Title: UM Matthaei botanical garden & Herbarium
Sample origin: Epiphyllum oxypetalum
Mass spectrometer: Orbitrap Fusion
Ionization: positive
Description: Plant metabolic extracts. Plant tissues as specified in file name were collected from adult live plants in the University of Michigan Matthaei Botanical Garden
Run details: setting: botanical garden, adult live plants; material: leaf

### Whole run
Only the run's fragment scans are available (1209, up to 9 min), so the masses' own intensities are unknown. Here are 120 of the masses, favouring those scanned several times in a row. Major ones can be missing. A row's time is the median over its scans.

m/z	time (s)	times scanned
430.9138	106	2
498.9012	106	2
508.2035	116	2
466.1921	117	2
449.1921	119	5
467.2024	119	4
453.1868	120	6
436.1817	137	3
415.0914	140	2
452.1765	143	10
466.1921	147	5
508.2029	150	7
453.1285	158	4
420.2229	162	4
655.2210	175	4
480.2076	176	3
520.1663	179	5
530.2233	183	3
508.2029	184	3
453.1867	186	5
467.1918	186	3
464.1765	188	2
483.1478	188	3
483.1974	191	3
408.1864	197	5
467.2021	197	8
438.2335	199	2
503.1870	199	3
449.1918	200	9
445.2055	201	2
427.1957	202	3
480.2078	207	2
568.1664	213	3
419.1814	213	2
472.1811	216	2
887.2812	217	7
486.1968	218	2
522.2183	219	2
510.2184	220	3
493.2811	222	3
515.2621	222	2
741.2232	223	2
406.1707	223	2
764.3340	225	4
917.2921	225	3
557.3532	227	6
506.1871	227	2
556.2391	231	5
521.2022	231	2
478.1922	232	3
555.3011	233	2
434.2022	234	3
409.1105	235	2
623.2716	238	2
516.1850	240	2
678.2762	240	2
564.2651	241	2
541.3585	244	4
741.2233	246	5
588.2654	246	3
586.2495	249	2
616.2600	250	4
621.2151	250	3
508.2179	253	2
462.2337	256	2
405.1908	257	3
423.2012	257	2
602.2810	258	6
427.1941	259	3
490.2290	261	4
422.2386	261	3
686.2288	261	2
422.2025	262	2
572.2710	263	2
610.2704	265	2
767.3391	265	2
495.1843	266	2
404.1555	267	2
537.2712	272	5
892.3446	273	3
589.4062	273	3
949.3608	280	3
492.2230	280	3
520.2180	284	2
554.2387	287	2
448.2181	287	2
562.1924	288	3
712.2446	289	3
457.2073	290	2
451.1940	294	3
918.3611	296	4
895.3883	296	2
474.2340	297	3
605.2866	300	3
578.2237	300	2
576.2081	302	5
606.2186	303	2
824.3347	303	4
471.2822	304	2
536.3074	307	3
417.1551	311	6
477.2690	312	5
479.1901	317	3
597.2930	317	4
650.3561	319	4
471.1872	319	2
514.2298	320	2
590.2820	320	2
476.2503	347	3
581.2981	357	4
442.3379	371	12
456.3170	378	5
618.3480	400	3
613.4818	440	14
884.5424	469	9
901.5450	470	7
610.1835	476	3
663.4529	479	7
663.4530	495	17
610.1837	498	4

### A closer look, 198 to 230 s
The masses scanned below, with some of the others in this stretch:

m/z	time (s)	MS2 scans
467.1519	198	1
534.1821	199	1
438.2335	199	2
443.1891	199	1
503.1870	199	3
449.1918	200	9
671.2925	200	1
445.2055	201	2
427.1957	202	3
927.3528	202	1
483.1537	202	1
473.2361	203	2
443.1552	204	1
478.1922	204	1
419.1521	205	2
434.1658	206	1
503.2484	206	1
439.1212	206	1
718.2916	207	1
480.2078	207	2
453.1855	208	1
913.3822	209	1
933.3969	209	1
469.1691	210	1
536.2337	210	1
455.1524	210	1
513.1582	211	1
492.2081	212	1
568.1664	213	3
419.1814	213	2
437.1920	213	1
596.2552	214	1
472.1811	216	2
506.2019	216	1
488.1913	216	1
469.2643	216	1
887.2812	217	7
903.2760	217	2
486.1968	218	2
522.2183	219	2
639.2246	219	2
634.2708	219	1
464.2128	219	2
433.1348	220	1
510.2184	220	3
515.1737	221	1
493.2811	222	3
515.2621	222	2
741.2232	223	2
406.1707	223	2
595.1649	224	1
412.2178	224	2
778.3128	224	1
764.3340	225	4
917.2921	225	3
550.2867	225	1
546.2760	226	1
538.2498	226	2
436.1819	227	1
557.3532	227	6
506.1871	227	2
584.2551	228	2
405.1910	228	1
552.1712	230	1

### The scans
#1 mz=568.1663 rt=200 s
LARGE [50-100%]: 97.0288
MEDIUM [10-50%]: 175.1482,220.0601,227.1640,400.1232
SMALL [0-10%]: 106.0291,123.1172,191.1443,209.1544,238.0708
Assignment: Composition C25H30NO14+; not identified further. Confidence 0.98.
Peaks: 400.1232: C17H22NO10+ | 238.0708: C11H12NO5+ | 227.1640: C13H23O3+ | 220.0601: C11H10NO4+ | 209.1544: C13H21O2+ | 175.1482: C13H19+ | 123.1172: C9H15+ | 106.0291: C6H4NO+ | 97.0288: C5H5O2+

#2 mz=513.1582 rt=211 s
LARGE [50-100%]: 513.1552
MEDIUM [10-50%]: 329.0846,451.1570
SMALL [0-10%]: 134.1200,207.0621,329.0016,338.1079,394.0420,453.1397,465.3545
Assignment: Composition C21H30NaO13+; not identified further. Confidence 0.97.
Peaks: 513.1552: C21H30NaO13+ precursor | 453.1397: C21H25O11+ | 451.1570: C20H28NaO10+ (CH2O3 lost) | 329.0846: C12H18NaO9+ | 207.0621: C9H12NaO4+

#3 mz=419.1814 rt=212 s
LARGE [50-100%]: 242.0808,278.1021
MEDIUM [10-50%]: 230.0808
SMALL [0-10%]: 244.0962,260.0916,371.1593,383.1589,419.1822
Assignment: Precursor ion composition C21H27N2O7+; no structure assigned.
Peaks: 419.1822: C21H27N2O7+ precursor | 383.1589: C21H23N2O5+ (2 H2O lost) | 371.1593: C20H23N2O5+ (CH4O2 lost) | 278.1021: C14H16NO5+ | 260.0916: C14H14NO4+ | 244.0962: C14H14NO3+ | 242.0808: C14H12NO3+ | 230.0808: C13H12NO3+

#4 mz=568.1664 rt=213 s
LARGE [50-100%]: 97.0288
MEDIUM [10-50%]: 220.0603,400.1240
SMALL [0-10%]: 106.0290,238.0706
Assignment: Composition C25H30NO14+; not identified further. Confidence 0.98.
Peaks: 400.1240: C17H22NO10+ | 238.0706: C11H12NO5+ | 220.0603: C11H10NO4+ | 106.0290: C6H4NO+ | 97.0288: C5H5O2+

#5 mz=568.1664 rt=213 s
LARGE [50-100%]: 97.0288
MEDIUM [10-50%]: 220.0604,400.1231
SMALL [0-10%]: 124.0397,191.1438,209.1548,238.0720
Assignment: C25H30NO14+; most likely C25H29NO14 as [M+H]+. No structure assigned. Confidence 0.94.
Peaks: 400.1231: C17H22NO10+ | 238.0720: C11H12NO5+ | 220.0604: C11H10NO4+ | 191.1438: C13H19O+ | 124.0397: C6H6NO2+ | 97.0288: C5H5O2+
Structure candidates for C25H29NO14 [M+H]+, most likely first: COc1cc(C(=O)O)ccc1OC1OC(CO)C(O)C(O)C1OC1OCC(O)(COC(=O)c2cccnc2)C1O (in silico) (0.16) | other (0.84)

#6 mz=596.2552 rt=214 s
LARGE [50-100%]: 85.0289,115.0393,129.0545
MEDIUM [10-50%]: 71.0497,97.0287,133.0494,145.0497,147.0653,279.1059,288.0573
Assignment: C25H42NO15+; most likely C25H38O15 as [M+NH4]+. No structure assigned. Confidence 0.99.
Peaks: 147.0653: C6H11O4+ | 145.0497: C6H9O4+ | 133.0494: C5H9O4+ | 129.0545: C6H9O3+ | 115.0393: C5H7O3+ | 97.0287: C5H5O2+ | 85.0289: C4H5O2+ | 71.0497: C4H7O+

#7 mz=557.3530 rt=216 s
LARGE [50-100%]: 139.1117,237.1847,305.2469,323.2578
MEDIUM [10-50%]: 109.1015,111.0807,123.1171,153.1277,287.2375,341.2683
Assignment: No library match. No formula scored well. Small ions: 153.1277 C10H17O+, 139.1117 C9H15O+, 123.1171 C9H15+, 111.0807 C7H11O+, 109.1015 C8H13+.

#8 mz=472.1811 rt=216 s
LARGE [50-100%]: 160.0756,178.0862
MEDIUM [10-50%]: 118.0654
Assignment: Composition C21H30NO11+; not identified further. Confidence 0.99. Class: Indoles and derivatives.
Peaks: 178.0862: C10H12NO2+ | 160.0756: C10H10NO+ | 118.0654: C8H8N+

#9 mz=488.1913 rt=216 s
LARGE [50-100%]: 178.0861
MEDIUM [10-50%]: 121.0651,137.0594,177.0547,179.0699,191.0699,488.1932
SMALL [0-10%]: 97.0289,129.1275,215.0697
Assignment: Tentative composition C25H30NO9+. Confidence 0.77.
Peaks: 488.1932: C25H30NO9+ precursor | 215.0697: C13H11O3+ | 191.0699: C11H11O3+ | 179.0699: C10H11O3+ | 178.0861: C10H12NO2+ | 177.0547: C10H9O3+ | 137.0594: C8H9O2+ | 129.1275: C8H17O+ | 121.0651: C8H9O+ | 97.0289: C5H5O2+

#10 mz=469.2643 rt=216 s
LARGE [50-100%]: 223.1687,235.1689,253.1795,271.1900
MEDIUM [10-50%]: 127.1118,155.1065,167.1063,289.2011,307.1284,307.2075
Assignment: Tentative composition C21H41O11+. Confidence 0.83.
Peaks: 289.2011: C15H29O5+ | 271.1900: C15H27O4+ | 253.1795: C15H25O3+ | 235.1689: C15H23O2+ | 223.1687: C14H23O2+ | 167.1063: C10H15O2+ | 155.1065: C9H15O2+ | 127.1118: C8H15O+

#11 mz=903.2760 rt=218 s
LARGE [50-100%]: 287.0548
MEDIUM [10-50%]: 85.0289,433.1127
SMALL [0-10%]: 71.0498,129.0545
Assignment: C39H51O24+; most likely C39H50O24 as [M+H]+. No structure assigned. Confidence 0.99. Class: Flavonoids.
Peaks: 433.1127: C21H21O10+ | 287.0548: C15H11O6+ | 129.0545: C6H9O3+ | 85.0289: C4H5O2+ | 71.0498: C4H7O+
Structure candidates for C39H50O24 [M+H]+, most likely first: CC1OC(Oc2c(-c3ccc(O)cc3)oc3cc(OC4OC(C)C(O)C(O)C4OC4OC(CO)C(O)C(O)C4OC4OC(CO)C(O)C(O)C4O)cc(O)c3c2=O)C(O)C(O)C1O (0.13) | CC1OC(OCC2OC(OC3C(Oc4c(-c5ccc(O)cc5)oc5cc(OC6OC(C)C(O)C(O)C6O)cc(O)c5c4=O)OC(CO)C(O)C3O)C(O)C(O)C2O)C(O)C(O)C1O (0.08) | CC1OC(OC2C(O)C(C)OC(Oc3cc(O)c4c(=O)c(OC5OC(COC6OC(CO)C(O)C(O)C6O)C(O)C(O)C5O)c(-c5ccc(O)cc5)oc4c3)C2O)C(O)C(O)C1O (0.07) | CC1OC(Oc2cc(O)c3c(=O)c(OC4OC(C)C(OC5OC(CO)C(O)C(O)C5O)C(O)C4O)c(-c4ccc(O)cc4)oc3c2)C(O)C(O)C1OC1OC(CO)C(O)C(O)C1O (0.04) | other (0.68)

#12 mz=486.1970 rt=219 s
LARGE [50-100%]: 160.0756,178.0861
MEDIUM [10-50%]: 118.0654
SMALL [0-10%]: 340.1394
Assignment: C22H32NO11+; most likely C22H31NO11 as [M+H]+. No structure assigned. Confidence 0.95.
Peaks: 340.1394: C16H22NO7+ | 178.0861: C10H12NO2+ | 160.0756: C10H10NO+ | 118.0654: C8H8N+

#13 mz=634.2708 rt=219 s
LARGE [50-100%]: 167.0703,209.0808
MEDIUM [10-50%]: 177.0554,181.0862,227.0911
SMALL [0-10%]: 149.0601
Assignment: C28H44NO15+; most likely C28H40O15 as [M+NH4]+. No structure assigned. Confidence 0.99.
Peaks: 227.0911: C11H15O5+ | 209.0808: C11H13O4+ | 181.0862: C10H13O3+ | 177.0554: C10H9O3+ | 167.0703: C9H11O3+ | 149.0601: C9H9O2+

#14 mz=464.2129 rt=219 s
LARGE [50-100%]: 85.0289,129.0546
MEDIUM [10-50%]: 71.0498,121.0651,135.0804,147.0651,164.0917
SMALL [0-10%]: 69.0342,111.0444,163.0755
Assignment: C20H34NO11+; most likely C20H30O11 as [M+NH4]+. No structure assigned. Confidence 0.97. Class: Organooxygen compounds.
Peaks: 164.0917: C6H14NO4+ | 163.0755: C10H11O2+ | 147.0651: C6H11O4+ | 135.0804: C9H11O+ | 129.0546: C6H9O3+ | 121.0651: C8H9O+ | 111.0444: C6H7O2+ | 85.0289: C4H5O2+ | 71.0498: C4H7O+ | 69.0342: C4H5O+
Structure candidates for C20H30O11 [M+NH4]+, most likely first: crosatoside B, CC1OC(OC2C(OCCc3ccc(O)cc3)OC(CO)C(O)C2O)C(O)C(O)C1O (0.08) | CC1OC(OCC2OC(Oc3ccc(CCO)cc3)C(O)C(O)C2O)C(O)C(O)C1O (0.07) | CC1OC(OCC2OC(OCCc3ccc(O)cc3)C(O)C(O)C2O)C(O)C(O)C1O (0.05) | other (0.80)

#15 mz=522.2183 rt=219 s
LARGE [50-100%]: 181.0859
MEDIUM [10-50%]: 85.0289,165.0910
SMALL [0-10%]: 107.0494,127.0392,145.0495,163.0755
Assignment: C22H36NO13+; most likely C22H32O13 as [M+NH4]+. No structure assigned. Confidence 0.99.
Peaks: 181.0859: C10H13O3+ | 165.0910: C10H13O2+ | 163.0755: C10H11O2+ | 145.0495: C6H9O4+ | 127.0392: C6H7O3+ | 107.0494: C7H7O+ | 85.0289: C4H5O2+

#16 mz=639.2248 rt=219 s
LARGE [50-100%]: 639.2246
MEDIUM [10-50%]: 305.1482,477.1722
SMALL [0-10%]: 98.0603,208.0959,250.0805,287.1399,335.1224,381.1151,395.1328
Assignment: Appears at about the same time as scan 13, and together they fit one molecule, C28H40O15, as [M+NH4]+ there and [M+Na]+ here. That would make the ion C28H40NaO15+.
Peaks: 639.2246: C28H40NaO15+ precursor | 477.1722: C22H30NaO10+ | 381.1151: C16H22NaO9+ | 287.1399: C19H20NaO+ | 250.0805: C11H15NaO5+•
Structure candidates for C28H40O15 [M+Na]+, most likely first: COc1cc(CC(O)CO)cc(OC)c1OC(CO)C(O)c1cc(OC)c(OC2OC(CO)C(O)C(O)C2O)c(OC)c1 (in silico) (0.13) | other (0.87)

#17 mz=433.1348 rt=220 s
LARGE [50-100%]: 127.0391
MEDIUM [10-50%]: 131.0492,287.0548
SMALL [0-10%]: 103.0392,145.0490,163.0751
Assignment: C18H25O12+; most likely C18H24O12 as [M+H]+. No structure assigned. Confidence 0.93. Class: Saccharolipids.
Peaks: 287.0548: C15H11O6+ | 163.0751: C10H11O2+ | 145.0490: C6H9O4+ | 131.0492: C9H7O+ | 127.0391: C6H7O3+ | 103.0392: C4H7O3+

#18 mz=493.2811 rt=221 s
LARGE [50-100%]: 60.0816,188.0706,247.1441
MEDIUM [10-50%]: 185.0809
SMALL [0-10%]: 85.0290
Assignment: Composition C28H37N4O4+; not identified further. Confidence 0.97.
Peaks: 247.1441: C14H19N2O2+ | 188.0706: C11H10NO2+ | 185.0809: C9H13O4+ | 85.0290: C4H5O2+ | 60.0816: C3H10N+

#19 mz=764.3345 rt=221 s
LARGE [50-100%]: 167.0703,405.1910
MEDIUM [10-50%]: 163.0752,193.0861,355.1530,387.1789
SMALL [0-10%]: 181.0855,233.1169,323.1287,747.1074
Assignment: C34H54NO18+; most likely C34H50O18 as [M+NH4]+. No structure assigned. Confidence 0.99. Class: Lignan glycosides.
Peaks: 405.1910: C22H29O7+ | 387.1789: C22H27O6+ | 355.1530: C21H23O5+ | 323.1287: C20H19O4+ | 233.1169: C14H17O3+ | 193.0861: C11H13O3+ | 181.0855: C10H13O3+ | 167.0703: C9H11O3+ | 163.0752: C10H11O2+

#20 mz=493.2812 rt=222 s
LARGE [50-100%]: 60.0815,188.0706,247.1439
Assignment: Composition C28H37N4O4+; not identified further. Confidence 0.97.
Peaks: 247.1439: C14H19N2O2+ | 188.0706: C11H10NO2+ | 60.0815: C3H10N+

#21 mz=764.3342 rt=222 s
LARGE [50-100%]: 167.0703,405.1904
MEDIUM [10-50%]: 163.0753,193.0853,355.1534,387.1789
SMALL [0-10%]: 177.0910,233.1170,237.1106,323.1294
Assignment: C34H54NO18+; most likely C34H50O18 as [M+NH4]+. No structure assigned. Confidence 0.97. Class: Lignan glycosides.
Peaks: 405.1904: C22H29O7+ | 387.1789: C22H27O6+ | 355.1534: C21H23O5+ | 233.1170: C14H17O3+ | 193.0853: C11H13O3+ | 177.0910: C11H13O2+ | 167.0703: C9H11O3+ | 163.0753: C10H11O2+

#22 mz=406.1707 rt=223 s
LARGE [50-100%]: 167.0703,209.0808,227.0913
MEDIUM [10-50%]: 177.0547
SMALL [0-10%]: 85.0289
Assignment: C17H28NO10+; most likely C17H24O10 as [M+NH4]+. No structure assigned. Confidence 0.99. Class: Organooxygen compounds.
Peaks: 227.0913: C11H15O5+ | 209.0808: C11H13O4+ | 177.0547: C10H9O3+ | 167.0703: C9H11O3+ | 85.0289: C4H5O2+
Structure candidates for C17H24O10 [M+NH4]+, most likely first: COc1cc(CCC(=O)O)cc(OC)c1OC1OC(CO)C(O)C(O)C1O (in silico) (0.16) | COc1cc(CCC(=O)OC2OC(CO)C(O)C(O)C2O)cc(OC)c1O (in silico) (0.03) | other (0.81)

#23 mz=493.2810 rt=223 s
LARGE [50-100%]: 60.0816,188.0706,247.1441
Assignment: Composition C28H37N4O4+; not identified further. Confidence 0.97.
Peaks: 247.1441: C14H19N2O2+ | 188.0706: C11H10NO2+ | 60.0816: C3H10N+

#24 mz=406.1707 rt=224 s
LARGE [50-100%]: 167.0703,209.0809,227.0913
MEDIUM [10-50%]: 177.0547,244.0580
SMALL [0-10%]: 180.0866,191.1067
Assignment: C17H28NO10+; most likely C17H24O10 as [M+NH4]+. No structure assigned. Confidence 0.96.
Peaks: 244.0580: C10H12O7+• | 227.0913: C11H15O5+ | 209.0809: C11H13O4+ | 191.1067: C12H15O2+ | 180.0866: C6H14NO5+ | 177.0547: C10H9O3+ | 167.0703: C9H11O3+
Structure candidates for C17H24O10 [M+NH4]+, most likely first: COc1cc(CCC(=O)O)cc(OC)c1OC1OC(CO)C(O)C(O)C1O (in silico) (0.16) | COc1cc(CCC(=O)OC2OC(CO)C(O)C(O)C2O)cc(OC)c1O (in silico) (0.03) | other (0.81)

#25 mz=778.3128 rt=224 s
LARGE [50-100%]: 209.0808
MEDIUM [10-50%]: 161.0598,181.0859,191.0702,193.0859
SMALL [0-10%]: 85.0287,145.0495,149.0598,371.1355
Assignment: C34H52NO19+; most likely C34H48O19 as [M+NH4]+. No structure assigned. Confidence 0.99.
Peaks: 209.0808: C11H13O4+ | 193.0859: C11H13O3+ | 191.0702: C11H11O3+ | 181.0859: C10H13O3+ | 161.0598: C10H9O2+ | 149.0598: C9H9O2+ | 145.0495: C6H9O4+ | 85.0287: C4H5O2+

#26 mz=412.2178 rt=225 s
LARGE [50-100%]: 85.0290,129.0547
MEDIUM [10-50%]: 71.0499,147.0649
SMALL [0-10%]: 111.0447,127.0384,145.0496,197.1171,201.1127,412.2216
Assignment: C17H34NO10+; most likely C17H30O10 as [M+NH4]+. No structure assigned. Confidence 0.97.
Peaks: 412.2216: C17H34NO10+ precursor | 201.1127: C10H17O4+ | 197.1171: C11H17O3+ | 147.0649: C6H11O4+ | 145.0496: C6H9O4+ | 129.0547: C6H9O3+ | 127.0384: C6H7O3+ | 111.0447: C6H7O2+ | 85.0290: C4H5O2+ | 71.0499: C4H7O+
Structure candidates for C17H30O10 [M+NH4]+, most likely first: C=C(C)CCOC1OC(COC2OC(C)C(O)C(O)C2O)C(O)C(O)C1O (in silico) (0.11) | C=CC(C)(C)OC1OC(COC2OC(C)C(O)C(O)C2O)C(O)C(O)C1O (0.06) | C=C(C)CCOC1OC(CO)C(O)C(O)C1OC1OC(C)C(O)C(O)C1O (in silico) (0.04) | other (0.79)

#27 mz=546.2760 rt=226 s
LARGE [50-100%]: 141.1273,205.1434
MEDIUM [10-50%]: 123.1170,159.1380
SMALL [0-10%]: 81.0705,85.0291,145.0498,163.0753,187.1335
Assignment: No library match. Tentative formulas, best first: C22H44NO14+, score 0.82. Top candidate: [M+NH4]+ of C22H40O14. Under C22H44NO14+: fragment formulas: 205.1434 C10H21O4+, 187.1335 C10H19O3+, 163.0753 C10H11O2+, 159.1380 C9H19O2+, 145.0498 C6H9O4+, 141.1273 C9H17O+, 123.1170 C9H15+, 85.0291 C4H5O2+, 81.0705 C6H9+.

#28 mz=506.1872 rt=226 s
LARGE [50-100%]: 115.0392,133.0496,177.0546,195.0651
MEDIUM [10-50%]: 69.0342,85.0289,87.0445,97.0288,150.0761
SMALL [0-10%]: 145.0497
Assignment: [M+NH4]+ of C21H28O13; probably COc1cc(C=CC(=O)O)ccc1OC1OC(CO)C(O)C(O)C1OC1OCC(O)(CO)C1O or a near isomer. Confidence 0.89.
Peaks: 195.0651: C10H11O4+ | 177.0546: C10H9O3+ | 150.0761: C5H12NO4+ | 145.0497: C6H9O4+ | 133.0496: C5H9O4+ | 115.0392: C5H7O3+ | 97.0288: C5H5O2+ | 87.0445: C4H7O2+ | 85.0289: C4H5O2+ | 69.0342: C4H5O+
Structure candidates for C21H28O13 [M+NH4]+, most likely first: COc1cc(C=CC(=O)O)ccc1OC1OC(CO)C(O)C(O)C1OC1OCC(O)(CO)C1O (0.20) | other (0.80)

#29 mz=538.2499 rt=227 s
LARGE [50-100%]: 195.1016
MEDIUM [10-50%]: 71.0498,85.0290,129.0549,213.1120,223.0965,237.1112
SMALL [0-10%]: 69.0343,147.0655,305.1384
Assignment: C23H40NO13+; most likely C23H36O13 as [M+NH4]+. No structure assigned. Confidence 0.99.
Peaks: 223.0965: C12H15O4+ | 213.1120: C11H17O4+ | 195.1016: C11H15O3+ | 147.0655: C6H11O4+ | 129.0549: C6H9O3+ | 85.0290: C4H5O2+ | 71.0498: C4H7O+ | 69.0343: C4H5O+

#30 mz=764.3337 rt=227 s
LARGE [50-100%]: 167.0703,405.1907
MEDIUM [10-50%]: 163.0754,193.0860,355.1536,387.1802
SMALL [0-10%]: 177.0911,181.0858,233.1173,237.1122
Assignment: C34H54NO18+; most likely C34H50O18 as [M+NH4]+. No structure assigned. Confidence 1.00. Class: Lignan glycosides.
Peaks: 405.1907: C22H29O7+ | 387.1802: C22H27O6+ | 355.1536: C21H23O5+ | 237.1122: C13H17O4+ | 233.1173: C14H17O3+ | 193.0860: C11H13O3+ | 181.0858: C10H13O3+ | 177.0911: C11H13O2+ | 167.0703: C9H11O3+ | 163.0754: C10H11O2+

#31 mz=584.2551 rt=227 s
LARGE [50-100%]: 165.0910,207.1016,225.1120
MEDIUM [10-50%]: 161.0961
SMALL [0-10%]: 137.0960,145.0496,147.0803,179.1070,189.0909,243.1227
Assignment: C24H42NO15+; most likely C24H38O15 as [M+NH4]+. No structure assigned. Confidence 0.99.
Peaks: 243.1227: C12H19O5+ | 225.1120: C12H17O4+ | 207.1016: C12H15O3+ | 189.0909: C12H13O2+ | 179.1070: C11H15O2+ | 165.0910: C10H13O2+ | 161.0961: C11H13O+ | 147.0803: C10H11O+ | 145.0496: C6H9O4+ | 137.0960: C9H13O+

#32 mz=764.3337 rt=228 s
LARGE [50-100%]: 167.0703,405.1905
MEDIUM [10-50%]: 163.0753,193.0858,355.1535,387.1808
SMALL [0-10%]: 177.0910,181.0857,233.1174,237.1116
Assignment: C34H54NO18+; most likely C34H50O18 as [M+NH4]+. No structure assigned. Confidence 1.00. Class: Lignan glycosides.
Peaks: 405.1905: C22H29O7+ | 387.1808: C22H27O6+ | 355.1535: C21H23O5+ | 237.1116: C13H17O4+ | 233.1174: C14H17O3+ | 193.0858: C11H13O3+ | 181.0857: C10H13O3+ | 177.0910: C11H13O2+ | 167.0703: C9H11O3+ | 163.0753: C10H11O2+

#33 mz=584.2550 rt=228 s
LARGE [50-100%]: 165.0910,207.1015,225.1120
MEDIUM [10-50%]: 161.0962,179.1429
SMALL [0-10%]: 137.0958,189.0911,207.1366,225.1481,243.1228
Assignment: C24H42NO15+; most likely C24H38O15 as [M+NH4]+. No structure assigned. Confidence 0.98.
Peaks: 243.1228: C12H19O5+ | 225.1481: C13H21O3+ | 225.1120: C12H17O4+ | 207.1015: C12H15O3+ | 189.0911: C12H13O2+ | 179.1429: C12H19O+ | 165.0910: C10H13O2+ | 161.0962: C11H13O+ | 137.0958: C9H13O+

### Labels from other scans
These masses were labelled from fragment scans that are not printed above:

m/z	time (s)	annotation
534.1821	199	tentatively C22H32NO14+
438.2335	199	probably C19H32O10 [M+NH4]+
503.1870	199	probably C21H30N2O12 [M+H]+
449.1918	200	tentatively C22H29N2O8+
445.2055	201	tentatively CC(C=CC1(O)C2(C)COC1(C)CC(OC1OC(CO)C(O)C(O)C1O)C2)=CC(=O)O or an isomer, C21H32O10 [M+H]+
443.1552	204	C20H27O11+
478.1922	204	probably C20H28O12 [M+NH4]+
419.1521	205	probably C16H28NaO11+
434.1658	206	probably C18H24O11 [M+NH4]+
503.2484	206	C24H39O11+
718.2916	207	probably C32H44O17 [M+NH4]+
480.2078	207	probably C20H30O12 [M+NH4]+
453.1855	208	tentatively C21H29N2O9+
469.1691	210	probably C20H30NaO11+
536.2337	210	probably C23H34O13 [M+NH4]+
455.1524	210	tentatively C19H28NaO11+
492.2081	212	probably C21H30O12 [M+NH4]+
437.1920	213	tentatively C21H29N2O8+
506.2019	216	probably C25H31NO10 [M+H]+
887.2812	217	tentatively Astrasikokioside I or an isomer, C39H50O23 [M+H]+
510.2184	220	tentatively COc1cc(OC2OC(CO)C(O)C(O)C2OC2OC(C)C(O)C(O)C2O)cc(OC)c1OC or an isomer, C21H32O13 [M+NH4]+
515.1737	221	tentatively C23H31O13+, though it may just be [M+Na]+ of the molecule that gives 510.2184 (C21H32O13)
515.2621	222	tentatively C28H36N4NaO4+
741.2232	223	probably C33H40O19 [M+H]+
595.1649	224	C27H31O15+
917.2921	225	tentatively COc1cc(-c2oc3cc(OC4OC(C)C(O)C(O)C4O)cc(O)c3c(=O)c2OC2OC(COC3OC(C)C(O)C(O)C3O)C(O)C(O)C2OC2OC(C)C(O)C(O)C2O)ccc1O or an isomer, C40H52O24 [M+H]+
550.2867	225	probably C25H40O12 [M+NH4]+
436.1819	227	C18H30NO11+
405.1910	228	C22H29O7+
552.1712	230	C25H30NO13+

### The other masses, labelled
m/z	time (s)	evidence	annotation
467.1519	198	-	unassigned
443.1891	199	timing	probably [M+Na]+ of the molecule that gives 438.2335 (C19H32O10)
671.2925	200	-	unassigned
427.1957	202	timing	probably [M+H-H2O]+ of the molecule that gives 445.2055 (C21H32O10)
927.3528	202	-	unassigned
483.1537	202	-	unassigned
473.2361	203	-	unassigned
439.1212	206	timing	probably [M+Na]+ of the molecule that gives 434.1658 (C18H24O11)
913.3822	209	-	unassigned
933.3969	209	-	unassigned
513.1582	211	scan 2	C21H30NaO13+
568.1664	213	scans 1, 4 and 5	probably C25H29NO14 [M+H]+
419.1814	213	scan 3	C21H27N2O7+
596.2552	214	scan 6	probably C25H38O15 [M+NH4]+
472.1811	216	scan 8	C21H30NO11+
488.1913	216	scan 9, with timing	probably [M+H-H2O]+ of the molecule that gives 506.2019 (C25H31NO10)
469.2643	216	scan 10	tentatively C21H41O11+
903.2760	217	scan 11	probably C39H50O24 [M+H]+
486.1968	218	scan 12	probably C22H31NO11 [M+H]+
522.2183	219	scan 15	probably C22H32O13 [M+NH4]+
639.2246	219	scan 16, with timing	probably [M+Na]+ of the molecule that gives 634.2708 (C28H40O15)
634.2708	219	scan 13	probably C28H40O15 [M+NH4]+
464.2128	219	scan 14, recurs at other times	probably C20H30O11 [M+NH4]+ (perhaps background, or a peak's tail)
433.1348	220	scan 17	probably C18H24O12 [M+H]+
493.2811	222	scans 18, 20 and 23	C28H37N4O4+
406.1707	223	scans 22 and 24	probably C17H24O10 [M+NH4]+
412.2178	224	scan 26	probably C17H30O10 [M+NH4]+
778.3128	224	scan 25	probably C34H48O19 [M+NH4]+
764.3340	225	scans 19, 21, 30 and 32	probably C34H50O18 [M+NH4]+
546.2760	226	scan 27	unassigned
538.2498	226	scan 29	probably C23H36O13 [M+NH4]+
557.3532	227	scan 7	unassigned
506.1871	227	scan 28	likely COc1cc(C=CC(=O)O)ccc1OC1OC(CO)C(O)C(O)C1OC1OCC(O)(CO)C1O or an isomer, C21H28O13 [M+NH4]+
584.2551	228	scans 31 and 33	probably C24H38O15 [M+NH4]+

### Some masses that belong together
- At 199 s, 2 masses probably come from one molecule, C19H32O10: 438.2335 [M+NH4]+ and 443.1891 [M+Na]+.
- At 201 s, 2 masses probably come from one molecule, tentatively CC(C=CC1(O)C2(C)COC1(C)CC(OC1OC(CO)C(O)C(O)C1O)C2)=CC(=O)O or an isomer (C21H32O10): 445.2055 [M+H]+ and 427.1957 [M+H-H2O]+.
- At 206 s, 2 masses probably come from one molecule, C18H24O11: 434.1658 [M+NH4]+ and 439.1212 [M+Na]+.
- At 216 s, 2 masses probably come from one molecule, C25H31NO10: 506.2019 [M+H]+ and 488.1913 [M+H-H2O]+.
- At 219 s, 2 masses probably come from one molecule, C28H40O15: 634.2708 [M+NH4]+ and 639.2246 [M+Na]+.